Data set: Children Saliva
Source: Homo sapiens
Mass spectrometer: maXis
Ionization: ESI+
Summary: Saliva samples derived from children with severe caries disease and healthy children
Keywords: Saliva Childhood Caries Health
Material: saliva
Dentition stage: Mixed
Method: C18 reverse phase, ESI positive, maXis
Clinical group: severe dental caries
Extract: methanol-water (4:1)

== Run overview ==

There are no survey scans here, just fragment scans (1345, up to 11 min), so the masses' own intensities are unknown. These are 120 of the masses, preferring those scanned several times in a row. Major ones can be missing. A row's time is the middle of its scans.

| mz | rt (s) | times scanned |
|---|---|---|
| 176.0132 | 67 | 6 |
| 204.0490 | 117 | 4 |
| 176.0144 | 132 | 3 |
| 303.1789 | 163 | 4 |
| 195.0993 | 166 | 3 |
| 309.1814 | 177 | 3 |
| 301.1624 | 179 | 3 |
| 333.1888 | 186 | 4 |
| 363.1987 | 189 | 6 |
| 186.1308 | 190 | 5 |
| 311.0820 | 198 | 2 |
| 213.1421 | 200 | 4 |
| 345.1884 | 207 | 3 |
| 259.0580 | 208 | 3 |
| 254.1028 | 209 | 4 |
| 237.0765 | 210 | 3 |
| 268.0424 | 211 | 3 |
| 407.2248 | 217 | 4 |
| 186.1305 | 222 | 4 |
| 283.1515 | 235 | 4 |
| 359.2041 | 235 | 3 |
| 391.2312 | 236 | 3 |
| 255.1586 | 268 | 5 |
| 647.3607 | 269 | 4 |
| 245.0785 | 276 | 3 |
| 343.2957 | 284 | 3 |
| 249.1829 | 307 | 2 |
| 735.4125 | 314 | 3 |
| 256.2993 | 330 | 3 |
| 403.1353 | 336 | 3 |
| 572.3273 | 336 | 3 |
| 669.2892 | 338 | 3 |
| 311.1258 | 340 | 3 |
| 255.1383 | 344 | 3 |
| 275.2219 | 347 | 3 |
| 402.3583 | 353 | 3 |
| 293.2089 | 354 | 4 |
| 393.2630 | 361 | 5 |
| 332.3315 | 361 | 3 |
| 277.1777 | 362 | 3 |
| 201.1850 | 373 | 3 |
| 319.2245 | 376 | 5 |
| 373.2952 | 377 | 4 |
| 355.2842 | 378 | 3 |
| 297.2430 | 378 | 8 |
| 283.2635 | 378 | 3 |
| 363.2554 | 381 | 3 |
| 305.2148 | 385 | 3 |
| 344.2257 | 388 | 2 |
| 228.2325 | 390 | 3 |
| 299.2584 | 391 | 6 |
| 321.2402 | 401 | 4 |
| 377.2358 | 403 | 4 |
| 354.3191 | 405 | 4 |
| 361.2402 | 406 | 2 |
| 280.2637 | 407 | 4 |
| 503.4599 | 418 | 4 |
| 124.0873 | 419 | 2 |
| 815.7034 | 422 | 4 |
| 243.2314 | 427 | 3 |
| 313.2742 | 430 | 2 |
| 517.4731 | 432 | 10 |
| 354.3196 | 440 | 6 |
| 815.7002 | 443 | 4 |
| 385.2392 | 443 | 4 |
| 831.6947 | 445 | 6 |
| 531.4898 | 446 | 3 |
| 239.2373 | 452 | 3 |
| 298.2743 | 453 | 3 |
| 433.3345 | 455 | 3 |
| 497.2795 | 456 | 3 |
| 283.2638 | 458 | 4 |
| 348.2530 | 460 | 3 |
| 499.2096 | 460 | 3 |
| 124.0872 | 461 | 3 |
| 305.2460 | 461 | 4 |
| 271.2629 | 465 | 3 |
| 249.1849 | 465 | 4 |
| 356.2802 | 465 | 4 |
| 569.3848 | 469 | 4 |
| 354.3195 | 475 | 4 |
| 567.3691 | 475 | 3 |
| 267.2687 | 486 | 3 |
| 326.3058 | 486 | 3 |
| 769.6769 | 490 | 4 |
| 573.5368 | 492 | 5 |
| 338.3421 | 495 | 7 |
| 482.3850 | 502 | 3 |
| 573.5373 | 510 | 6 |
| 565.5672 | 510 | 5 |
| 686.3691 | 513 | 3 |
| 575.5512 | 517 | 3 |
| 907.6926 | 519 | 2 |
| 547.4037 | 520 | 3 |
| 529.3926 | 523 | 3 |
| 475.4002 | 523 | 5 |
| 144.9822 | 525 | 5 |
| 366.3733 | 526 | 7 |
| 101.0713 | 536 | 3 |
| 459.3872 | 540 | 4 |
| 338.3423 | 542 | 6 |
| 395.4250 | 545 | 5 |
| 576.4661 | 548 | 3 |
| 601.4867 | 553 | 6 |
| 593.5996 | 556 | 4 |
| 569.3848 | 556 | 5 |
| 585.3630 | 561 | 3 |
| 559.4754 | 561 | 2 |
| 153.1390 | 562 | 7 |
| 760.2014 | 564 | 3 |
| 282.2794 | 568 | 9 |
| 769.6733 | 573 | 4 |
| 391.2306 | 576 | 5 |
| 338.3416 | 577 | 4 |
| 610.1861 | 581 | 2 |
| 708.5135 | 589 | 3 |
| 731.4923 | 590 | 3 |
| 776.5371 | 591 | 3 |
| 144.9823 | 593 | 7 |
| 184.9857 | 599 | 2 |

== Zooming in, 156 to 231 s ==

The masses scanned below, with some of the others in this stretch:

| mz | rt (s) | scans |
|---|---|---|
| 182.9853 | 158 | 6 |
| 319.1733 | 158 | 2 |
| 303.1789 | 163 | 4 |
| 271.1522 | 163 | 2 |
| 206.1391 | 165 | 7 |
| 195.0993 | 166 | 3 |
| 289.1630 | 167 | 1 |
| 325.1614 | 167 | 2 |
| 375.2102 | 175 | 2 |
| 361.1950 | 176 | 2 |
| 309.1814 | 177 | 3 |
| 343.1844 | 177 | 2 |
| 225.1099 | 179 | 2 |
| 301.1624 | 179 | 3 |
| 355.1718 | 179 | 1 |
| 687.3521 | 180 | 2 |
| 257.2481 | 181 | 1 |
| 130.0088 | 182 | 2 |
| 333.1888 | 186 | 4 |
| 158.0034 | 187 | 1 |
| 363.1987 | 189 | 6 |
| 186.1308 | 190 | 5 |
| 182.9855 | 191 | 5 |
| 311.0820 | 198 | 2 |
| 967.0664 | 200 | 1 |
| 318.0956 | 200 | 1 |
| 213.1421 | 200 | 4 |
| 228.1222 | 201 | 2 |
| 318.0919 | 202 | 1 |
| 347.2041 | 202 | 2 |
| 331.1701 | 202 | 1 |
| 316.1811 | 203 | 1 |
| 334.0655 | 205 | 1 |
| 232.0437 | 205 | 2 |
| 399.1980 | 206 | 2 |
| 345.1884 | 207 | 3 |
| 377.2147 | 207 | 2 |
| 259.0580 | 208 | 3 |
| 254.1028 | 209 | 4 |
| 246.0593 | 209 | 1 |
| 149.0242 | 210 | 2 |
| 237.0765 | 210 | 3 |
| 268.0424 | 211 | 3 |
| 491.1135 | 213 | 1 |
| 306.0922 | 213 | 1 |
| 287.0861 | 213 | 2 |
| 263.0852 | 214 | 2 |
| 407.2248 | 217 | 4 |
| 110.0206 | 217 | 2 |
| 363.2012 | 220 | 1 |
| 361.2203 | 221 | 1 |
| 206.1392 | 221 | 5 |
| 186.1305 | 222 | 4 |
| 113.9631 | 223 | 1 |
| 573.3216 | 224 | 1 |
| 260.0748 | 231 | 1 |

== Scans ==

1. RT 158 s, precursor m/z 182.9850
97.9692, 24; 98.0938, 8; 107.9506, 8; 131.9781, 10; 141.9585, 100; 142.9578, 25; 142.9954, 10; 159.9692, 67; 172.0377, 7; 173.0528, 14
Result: Likely inorganic or metal-containing ion.

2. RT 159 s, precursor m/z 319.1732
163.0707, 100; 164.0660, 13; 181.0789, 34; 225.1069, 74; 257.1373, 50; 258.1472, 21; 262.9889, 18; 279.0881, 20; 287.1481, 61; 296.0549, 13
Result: Composition C11H23N6O5+; not identified further. A better scan would help confirm this.

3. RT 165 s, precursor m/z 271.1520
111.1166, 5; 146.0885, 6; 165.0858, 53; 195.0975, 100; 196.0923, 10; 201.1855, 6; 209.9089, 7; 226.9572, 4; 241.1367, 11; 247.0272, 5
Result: Best ion formula, uncertain: C10H19N6O3+. This ion alone may not settle the call.

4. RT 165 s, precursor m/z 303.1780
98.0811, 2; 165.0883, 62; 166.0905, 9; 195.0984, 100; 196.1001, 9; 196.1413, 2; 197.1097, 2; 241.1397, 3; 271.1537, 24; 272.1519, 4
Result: Best ion formula, uncertain: C11H23N6O4+. A better scan would help confirm this.

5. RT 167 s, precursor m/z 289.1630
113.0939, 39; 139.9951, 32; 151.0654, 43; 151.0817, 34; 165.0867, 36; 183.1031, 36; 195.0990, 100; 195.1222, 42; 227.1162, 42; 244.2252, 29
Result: [M+H]+ of C10H20N6O4; best candidate, uncertain: COCN(CO)c1nc(N)nc(N(COC)COC)n1. A better scan would help confirm this.
Structure candidates for C10H20N6O4 [M+H]+, most likely first:
- 52% COCN(CO)c1nc(N)nc(N(COC)COC)n1
- 48% none of these

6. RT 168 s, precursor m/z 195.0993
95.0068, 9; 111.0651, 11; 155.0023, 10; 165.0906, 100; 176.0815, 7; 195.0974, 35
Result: Best ion formula, uncertain: C9H16NaO3+. A better scan would help confirm this.

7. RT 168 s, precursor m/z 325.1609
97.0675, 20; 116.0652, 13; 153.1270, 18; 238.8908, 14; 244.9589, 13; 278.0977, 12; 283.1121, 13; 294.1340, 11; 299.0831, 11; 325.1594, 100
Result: Composition C11H22N6NaO4+; not identified further. This ion alone may not settle the call.

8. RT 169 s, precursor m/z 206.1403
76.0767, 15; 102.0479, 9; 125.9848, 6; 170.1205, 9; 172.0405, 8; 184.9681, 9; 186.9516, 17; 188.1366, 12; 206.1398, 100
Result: Composition C9H20NO4+; not identified further. A better scan would help confirm this.

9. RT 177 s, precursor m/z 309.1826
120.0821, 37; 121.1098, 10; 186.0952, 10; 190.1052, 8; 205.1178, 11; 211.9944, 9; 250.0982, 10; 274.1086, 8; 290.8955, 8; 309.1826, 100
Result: Composition C16H25N2O4+; not identified further. A better scan would help confirm this.

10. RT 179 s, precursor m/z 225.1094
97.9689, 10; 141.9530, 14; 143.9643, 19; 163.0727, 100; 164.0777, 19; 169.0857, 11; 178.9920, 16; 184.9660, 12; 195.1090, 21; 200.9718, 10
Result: Best ion formula, uncertain: C10H18NaO4+. A better scan would help confirm this.

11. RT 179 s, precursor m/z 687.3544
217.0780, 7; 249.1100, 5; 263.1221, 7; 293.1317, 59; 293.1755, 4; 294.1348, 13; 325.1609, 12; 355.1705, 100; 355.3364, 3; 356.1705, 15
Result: Tentatively COCN(COC)c1nc(NCO)nc(N(COC)COC)n1 or a related isomer (C12H24N6O5, [2M+Na]+). This ion alone may not settle the call.

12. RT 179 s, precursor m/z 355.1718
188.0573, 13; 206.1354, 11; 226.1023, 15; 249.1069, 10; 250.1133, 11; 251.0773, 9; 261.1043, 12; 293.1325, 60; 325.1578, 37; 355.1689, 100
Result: Comes out with scan 11, and the two masses fit one molecule, C12H24N6O5, as [2M+Na]+ there and [M+Na]+ here. That would make the ion C12H24N6NaO5+.
Structure candidates for C12H24N6O5 [M+Na]+, most likely first:
- 20% COCN(COC)c1nc(NCO)nc(N(COC)COC)n1
- 15% COCNc1nc(N(CO)COC)nc(N(COC)COC)n1
- 65% none of these

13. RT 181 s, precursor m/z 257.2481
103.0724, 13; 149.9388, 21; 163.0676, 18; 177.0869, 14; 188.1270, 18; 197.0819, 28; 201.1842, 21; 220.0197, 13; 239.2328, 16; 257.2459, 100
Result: Best ion formula, uncertain: C16H33O2+. Some main peaks are unassigned, so the spectrum may be mixed.

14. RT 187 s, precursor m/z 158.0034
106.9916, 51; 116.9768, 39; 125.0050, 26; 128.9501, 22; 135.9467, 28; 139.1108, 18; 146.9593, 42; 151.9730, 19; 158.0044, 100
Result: Likely inorganic or metal-containing ion. A better scan would help confirm this.

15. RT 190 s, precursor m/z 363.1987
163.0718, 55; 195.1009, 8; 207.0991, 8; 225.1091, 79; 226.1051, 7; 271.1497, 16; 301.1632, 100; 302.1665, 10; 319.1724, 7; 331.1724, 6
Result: Assigned product ions: 271.1497 C10H19N6O3+, 225.1091 C7H17N2O6+. Best ion formula, uncertain: C13H27N6O6+.

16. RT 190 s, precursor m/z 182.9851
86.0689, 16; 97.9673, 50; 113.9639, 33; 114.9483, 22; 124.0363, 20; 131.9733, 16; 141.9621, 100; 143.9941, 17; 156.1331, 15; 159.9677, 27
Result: Likely inorganic or metal-containing ion.

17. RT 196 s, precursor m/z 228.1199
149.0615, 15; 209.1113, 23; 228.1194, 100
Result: Best ion formula, uncertain: C9H19NNaO4+. This ion alone may not settle the call.

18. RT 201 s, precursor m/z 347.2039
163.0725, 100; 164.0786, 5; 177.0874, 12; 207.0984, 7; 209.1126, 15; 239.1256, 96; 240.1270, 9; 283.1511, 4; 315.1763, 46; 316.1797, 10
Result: Assigned ions: 315.1763 C12H23N6O4+, 209.1126 C7H17N2O5+, 207.0984 C7H15N2O5+, 163.0725 C6H7N6+. [M+H]+ of C13H26N6O5; best candidate, uncertain: COCNc1nc(N(COC)COC)nc(N(COC)COC)n1. Class: Triazines.
Structure candidates for C13H26N6O5 [M+H]+, most likely first:
- 68% COCNc1nc(N(COC)COC)nc(N(COC)COC)n1
- 32% none of these

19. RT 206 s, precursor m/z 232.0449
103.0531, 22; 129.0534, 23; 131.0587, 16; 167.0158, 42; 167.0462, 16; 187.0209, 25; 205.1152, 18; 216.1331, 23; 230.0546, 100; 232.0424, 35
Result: Best ion formula, uncertain: C9H11FNO3S+. A better scan would help confirm this.

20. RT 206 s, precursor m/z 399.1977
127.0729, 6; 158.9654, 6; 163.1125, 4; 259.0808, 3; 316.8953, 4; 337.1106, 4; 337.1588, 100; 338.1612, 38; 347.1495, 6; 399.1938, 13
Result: Likely COCN(CO)c1nc(N(COC)COC)nc(N(COC)COC)n1 (C14H28N6O6, [M+Na]+). Class: Organonitrogen compounds. This ion alone may not settle the call.

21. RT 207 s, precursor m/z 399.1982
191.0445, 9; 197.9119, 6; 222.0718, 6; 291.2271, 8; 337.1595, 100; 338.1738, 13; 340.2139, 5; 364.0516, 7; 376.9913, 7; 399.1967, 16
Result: Likely COCN(CO)c1nc(N(COC)COC)nc(N(COC)COC)n1 (C14H28N6O6, [M+Na]+). Class: Organonitrogen compounds. This ion alone may not settle the call.

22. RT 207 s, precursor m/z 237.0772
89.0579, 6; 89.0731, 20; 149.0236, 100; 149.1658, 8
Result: C12H13O5+; most likely C12H12O5 as [M+H]+. No structure assigned. A better scan would help confirm this.

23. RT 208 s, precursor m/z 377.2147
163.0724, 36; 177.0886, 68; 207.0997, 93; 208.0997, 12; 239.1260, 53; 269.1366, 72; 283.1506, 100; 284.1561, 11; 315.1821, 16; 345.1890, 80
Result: Appears at about the same time as scan 20, and the two masses fit one molecule, C14H28N6O6, as [M+Na]+ there and [M+H]+ here. Assigned ions: 283.1506 C11H19N6O3+, 207.0997 C8H11N6O+. Likely COCN(CO)c1nc(N(COC)COC)nc(N(COC)COC)n1 (C14H28N6O6, [M+H]+). Class: Organonitrogen compounds.
Structure candidates for C14H28N6O6 [M+H]+, most likely first:
- 78% COCN(CO)c1nc(N(COC)COC)nc(N(COC)COC)n1
- 5% COCN(COC)c1nc(N(COC)COC)nc(N(COC)OC)n1
- 17% none of these

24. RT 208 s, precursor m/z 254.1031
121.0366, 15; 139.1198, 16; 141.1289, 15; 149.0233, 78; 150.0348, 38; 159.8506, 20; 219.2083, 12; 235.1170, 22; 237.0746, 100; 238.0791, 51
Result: Elutes with scan 22, and the two masses fit one molecule, C12H12O5, as [M+H]+ there and [M+NH4]+ here. That would make the ion C12H16NO5+.

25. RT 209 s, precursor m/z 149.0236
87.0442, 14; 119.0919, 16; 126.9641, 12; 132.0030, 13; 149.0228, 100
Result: Best ion formula, uncertain: C8H5O3+. A better scan would help confirm this.

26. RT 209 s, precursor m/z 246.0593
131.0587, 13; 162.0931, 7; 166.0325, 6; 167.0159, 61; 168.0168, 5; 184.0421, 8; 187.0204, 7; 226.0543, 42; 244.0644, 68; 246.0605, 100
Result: Assigned ions: 226.0543 C10H12NO3S+, 184.0421 C8H10NO2S+, 167.0159 C8H7O2S+. Composition C10H13FNO3S+; not identified further. Class: Benzene and substituted derivatives.

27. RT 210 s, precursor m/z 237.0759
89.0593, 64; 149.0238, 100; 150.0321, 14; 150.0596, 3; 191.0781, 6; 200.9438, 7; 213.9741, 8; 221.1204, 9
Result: Composition C12H13O5+; not identified further. A better scan would help confirm this.

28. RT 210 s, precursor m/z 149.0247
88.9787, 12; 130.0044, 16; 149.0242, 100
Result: Best ion formula, uncertain: C8H5O3+. A better scan would help confirm this.

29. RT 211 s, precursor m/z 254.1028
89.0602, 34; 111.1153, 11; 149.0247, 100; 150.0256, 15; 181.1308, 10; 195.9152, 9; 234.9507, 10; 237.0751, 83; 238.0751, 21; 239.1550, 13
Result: Elutes with scan 22, and together they fit one molecule, C12H12O5, as [M+H]+ there and [M+NH4]+ here. So this ion is probably C12H16NO5+.

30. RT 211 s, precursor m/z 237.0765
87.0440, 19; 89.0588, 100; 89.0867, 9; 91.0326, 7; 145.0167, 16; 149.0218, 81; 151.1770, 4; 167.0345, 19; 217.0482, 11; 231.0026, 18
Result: Fragments: 167.0345 C8H7O4+, 89.0588 C4H9O2+, 87.0440 C4H7O2+. Best ion formula, uncertain: C12H13O5+.
Structure candidates for C12H12O5 [M+H]+, most likely first:
- 19% O=C1OCCOCCOC(=O)c2ccccc21
- 81% none of these

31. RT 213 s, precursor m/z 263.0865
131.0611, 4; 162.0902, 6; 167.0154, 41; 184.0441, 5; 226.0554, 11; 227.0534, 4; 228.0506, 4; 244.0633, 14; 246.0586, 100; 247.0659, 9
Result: Likely 4-(2-acetamidoethyl)benzenesulfonyl fluoride, CC(=O)NCCc1ccc(S(=O)(=O)F)cc1 (C10H12FNO3S, [M+NH4]+). Class: Benzene and substituted derivatives.
Structure candidates for C10H12FNO3S [M+NH4]+, most likely first:
- 74% 4-(2-acetamidoethyl)benzenesulfonyl fluoride, CC(=O)NCCc1ccc(S(=O)(=O)F)cc1
- 26% none of these

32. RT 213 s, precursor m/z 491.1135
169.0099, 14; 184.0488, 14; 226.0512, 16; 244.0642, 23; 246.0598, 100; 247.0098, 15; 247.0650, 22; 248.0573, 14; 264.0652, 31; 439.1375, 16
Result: Appears at about the same time as scan 31, and together they fit one molecule, C10H12FNO3S, as [M+NH4]+ there and [2M+H]+ here. The ion is then C20H25F2N2O6S2+.

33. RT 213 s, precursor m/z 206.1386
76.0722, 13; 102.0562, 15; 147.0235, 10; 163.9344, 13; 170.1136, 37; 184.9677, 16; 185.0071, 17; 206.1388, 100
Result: Best ion formula, uncertain: C9H20NO4+.

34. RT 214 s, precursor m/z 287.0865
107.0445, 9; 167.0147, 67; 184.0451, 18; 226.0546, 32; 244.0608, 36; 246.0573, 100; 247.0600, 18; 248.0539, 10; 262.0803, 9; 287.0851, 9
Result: Composition C12H16FN2O3S+; not identified further. This ion alone may not settle the call.

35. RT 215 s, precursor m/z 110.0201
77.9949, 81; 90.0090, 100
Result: Likely inorganic or metal-containing ion. A better scan would help confirm this.

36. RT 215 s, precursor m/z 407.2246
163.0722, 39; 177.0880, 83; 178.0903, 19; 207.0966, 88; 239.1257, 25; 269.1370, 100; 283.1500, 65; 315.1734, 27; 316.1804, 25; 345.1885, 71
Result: Fragments: 345.1885 C13H25N6O5+, 283.1500 C10H23N2O7+, 207.0966 C7H15N2O5+. C15H31N6O7+; most likely C15H30N6O7 as [M+H]+. No structure assigned.
Structure candidates for C15H30N6O7 [M+H]+, most likely first:
- 49% COCOCN(COC)c1nc(N(CO)COC)nc(N(COC)COC)n1
- 51% none of these

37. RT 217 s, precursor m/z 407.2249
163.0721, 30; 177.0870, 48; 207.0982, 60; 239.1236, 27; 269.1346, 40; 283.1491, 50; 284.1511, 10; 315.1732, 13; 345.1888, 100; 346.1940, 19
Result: Best ion formula, uncertain: C15H31N6O7+.
Structure candidates for C15H30N6O7 [M+H]+, most likely first:
- 26% COCOCN(COC)c1nc(N(CO)COC)nc(N(COC)COC)n1
- 74% none of these

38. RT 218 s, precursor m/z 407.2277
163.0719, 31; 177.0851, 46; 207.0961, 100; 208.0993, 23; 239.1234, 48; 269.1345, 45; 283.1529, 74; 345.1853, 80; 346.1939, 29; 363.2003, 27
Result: Best ion formula, uncertain: C15H31N6O7+. A better scan would help confirm this.
Structure candidates for C15H30N6O7 [M+H]+, most likely first:
- 31% COCOCN(COC)c1nc(N(CO)COC)nc(N(COC)COC)n1
- 69% none of these

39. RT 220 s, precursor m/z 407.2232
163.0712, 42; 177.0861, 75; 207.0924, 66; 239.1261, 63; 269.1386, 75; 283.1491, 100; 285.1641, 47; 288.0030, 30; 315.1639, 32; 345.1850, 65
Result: Best ion formula, uncertain: C15H31N6O7+. A better scan would help confirm this.
Structure candidates for C15H30N6O7 [M+H]+, most likely first:
- 31% COCOCN(COC)c1nc(N(CO)COC)nc(N(COC)COC)n1
- 69% none of these

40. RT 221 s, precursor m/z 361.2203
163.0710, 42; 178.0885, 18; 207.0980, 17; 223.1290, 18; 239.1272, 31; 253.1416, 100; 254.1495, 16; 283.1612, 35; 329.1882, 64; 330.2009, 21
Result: Assigned ions: 223.1290 C8H19N2O5+, 207.0980 C7H15N2O5+, 163.0710 C5H11N2O4+. Best ion formula, uncertain: C14H29N6O5+.

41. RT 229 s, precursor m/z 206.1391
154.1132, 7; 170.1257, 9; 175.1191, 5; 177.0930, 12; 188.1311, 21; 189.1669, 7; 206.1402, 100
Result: Best ion formula, uncertain: C9H20NO4+.

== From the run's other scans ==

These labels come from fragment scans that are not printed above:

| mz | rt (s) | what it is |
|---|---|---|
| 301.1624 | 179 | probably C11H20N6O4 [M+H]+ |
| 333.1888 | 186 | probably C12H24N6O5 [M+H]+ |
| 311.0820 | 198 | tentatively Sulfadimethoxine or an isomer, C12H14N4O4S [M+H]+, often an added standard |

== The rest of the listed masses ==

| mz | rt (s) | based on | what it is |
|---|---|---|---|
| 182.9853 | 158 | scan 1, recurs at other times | probably an inorganic or metal-containing ion (perhaps background, or a peak's tail) |
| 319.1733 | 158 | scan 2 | probably C11H23N6O5+ |
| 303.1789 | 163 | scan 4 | tentatively C11H23N6O4+ |
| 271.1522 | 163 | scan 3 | tentatively C10H19N6O3+ |
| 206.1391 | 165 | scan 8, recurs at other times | probably C9H20NO4+ (perhaps background, or a peak's tail) |
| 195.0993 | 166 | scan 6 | tentatively C9H16NaO3+ |
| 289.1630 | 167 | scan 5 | tentatively COCN(CO)c1nc(N)nc(N(COC)COC)n1, C10H20N6O4 [M+H]+, usually a lab contaminant |
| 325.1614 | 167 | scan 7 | probably C11H22N6NaO4+ |
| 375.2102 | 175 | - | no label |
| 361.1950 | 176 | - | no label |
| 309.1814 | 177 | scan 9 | probably C16H25N2O4+ |
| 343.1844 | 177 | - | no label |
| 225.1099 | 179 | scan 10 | tentatively C10H18NaO4+ |
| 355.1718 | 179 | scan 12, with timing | probably [M+Na]+ of the molecule that gives 687.3521 (tentatively COCN(COC)c1nc(NCO)nc(N(COC)COC)n1 or an isomer), usually a lab contaminant |
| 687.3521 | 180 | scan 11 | tentatively COCN(COC)c1nc(NCO)nc(N(COC)COC)n1 or an isomer, C12H24N6O5 [2M+Na]+, usually a lab contaminant |
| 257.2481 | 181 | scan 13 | tentatively C16H33O2+ (the spectrum may be mixed) |
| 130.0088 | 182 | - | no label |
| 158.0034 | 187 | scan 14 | probably an inorganic or metal-containing ion |
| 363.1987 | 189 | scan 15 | tentatively C13H27N6O6+ |
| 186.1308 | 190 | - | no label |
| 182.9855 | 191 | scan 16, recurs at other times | probably an inorganic or metal-containing ion (perhaps background, or a peak's tail) |
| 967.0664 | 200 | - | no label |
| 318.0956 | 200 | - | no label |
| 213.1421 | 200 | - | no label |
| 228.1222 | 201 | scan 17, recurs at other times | tentatively C9H19NNaO4+ (perhaps background, or a peak's tail) |
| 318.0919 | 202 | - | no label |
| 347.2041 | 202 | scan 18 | tentatively COCNc1nc(N(COC)COC)nc(N(COC)COC)n1, C13H26N6O5 [M+H]+, usually a lab contaminant |
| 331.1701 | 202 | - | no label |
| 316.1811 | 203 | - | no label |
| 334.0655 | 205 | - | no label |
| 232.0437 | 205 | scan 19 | tentatively C9H11FNO3S+ |
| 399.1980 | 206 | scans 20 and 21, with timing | probably [M+Na]+ of the molecule that gives 377.2147 (likely COCN(CO)c1nc(N(COC)COC)nc(N(COC)COC)n1), usually a lab contaminant |
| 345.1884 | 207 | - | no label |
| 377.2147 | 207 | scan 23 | likely COCN(CO)c1nc(N(COC)COC)nc(N(COC)COC)n1, C14H28N6O6 [M+H]+, usually a lab contaminant |
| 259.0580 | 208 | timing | probably [M+Na]+ of the molecule that gives 237.0765 (C12H12O5) |
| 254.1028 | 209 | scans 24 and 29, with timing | probably [M+NH4]+ of the molecule that gives 237.0765 (C12H12O5) |
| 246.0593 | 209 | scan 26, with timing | probably [M+H]+ of the molecule that gives 263.0852 (likely 4-(2-acetamidoethyl)benzenesulfonyl fluoride) |
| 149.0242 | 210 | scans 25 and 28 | tentatively C8H5O3+ |
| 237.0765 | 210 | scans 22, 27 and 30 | probably C12H12O5 [M+H]+ |
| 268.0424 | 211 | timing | probably [M+Na]+ of the molecule that gives 263.0852 (likely 4-(2-acetamidoethyl)benzenesulfonyl fluoride) |
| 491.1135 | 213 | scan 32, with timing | probably [2M+H]+ of the molecule that gives 263.0852 (likely 4-(2-acetamidoethyl)benzenesulfonyl fluoride) |
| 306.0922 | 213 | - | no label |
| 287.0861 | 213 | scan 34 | probably C12H16FN2O3S+ |
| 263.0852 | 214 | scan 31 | likely 4-(2-acetamidoethyl)benzenesulfonyl fluoride, C10H12FNO3S [M+NH4]+ |
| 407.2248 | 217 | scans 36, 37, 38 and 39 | probably C15H30N6O7 [M+H]+ |
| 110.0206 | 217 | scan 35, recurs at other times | probably an inorganic or metal-containing ion (perhaps background, or a peak's tail) |
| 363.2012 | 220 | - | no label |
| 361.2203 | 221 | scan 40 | tentatively C14H29N6O5+ |
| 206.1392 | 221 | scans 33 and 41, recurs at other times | tentatively C9H20NO4+ (perhaps background, or a peak's tail) |
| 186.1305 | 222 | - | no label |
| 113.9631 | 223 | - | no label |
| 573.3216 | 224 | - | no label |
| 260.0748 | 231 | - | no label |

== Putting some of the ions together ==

- At 180 s, 2 masses probably come from one molecule, tentatively COCN(COC)c1nc(NCO)nc(N(COC)COC)n1 or an isomer (C12H24N6O5), usually a lab contaminant: 687.3521 [2M+Na]+ and 355.1718 [M+Na]+.
- At 207 s, 2 masses probably come from one molecule, likely COCN(CO)c1nc(N(COC)COC)nc(N(COC)COC)n1 (C14H28N6O6), usually a lab contaminant: 377.2147 [M+H]+ and 399.1980 [M+Na]+.
- At 210 s, 3 masses probably come from one molecule, C12H12O5: 237.0765 [M+H]+, 259.0580 [M+Na]+ and 254.1028 [M+NH4]+.
- At 214 s, 4 masses probably come from one molecule, likely 4-(2-acetamidoethyl)benzenesulfonyl fluoride (C10H12FNO3S): 263.0852 [M+NH4]+, 246.0593 [M+H]+, 268.0424 [M+Na]+ and 491.1135 [2M+H]+.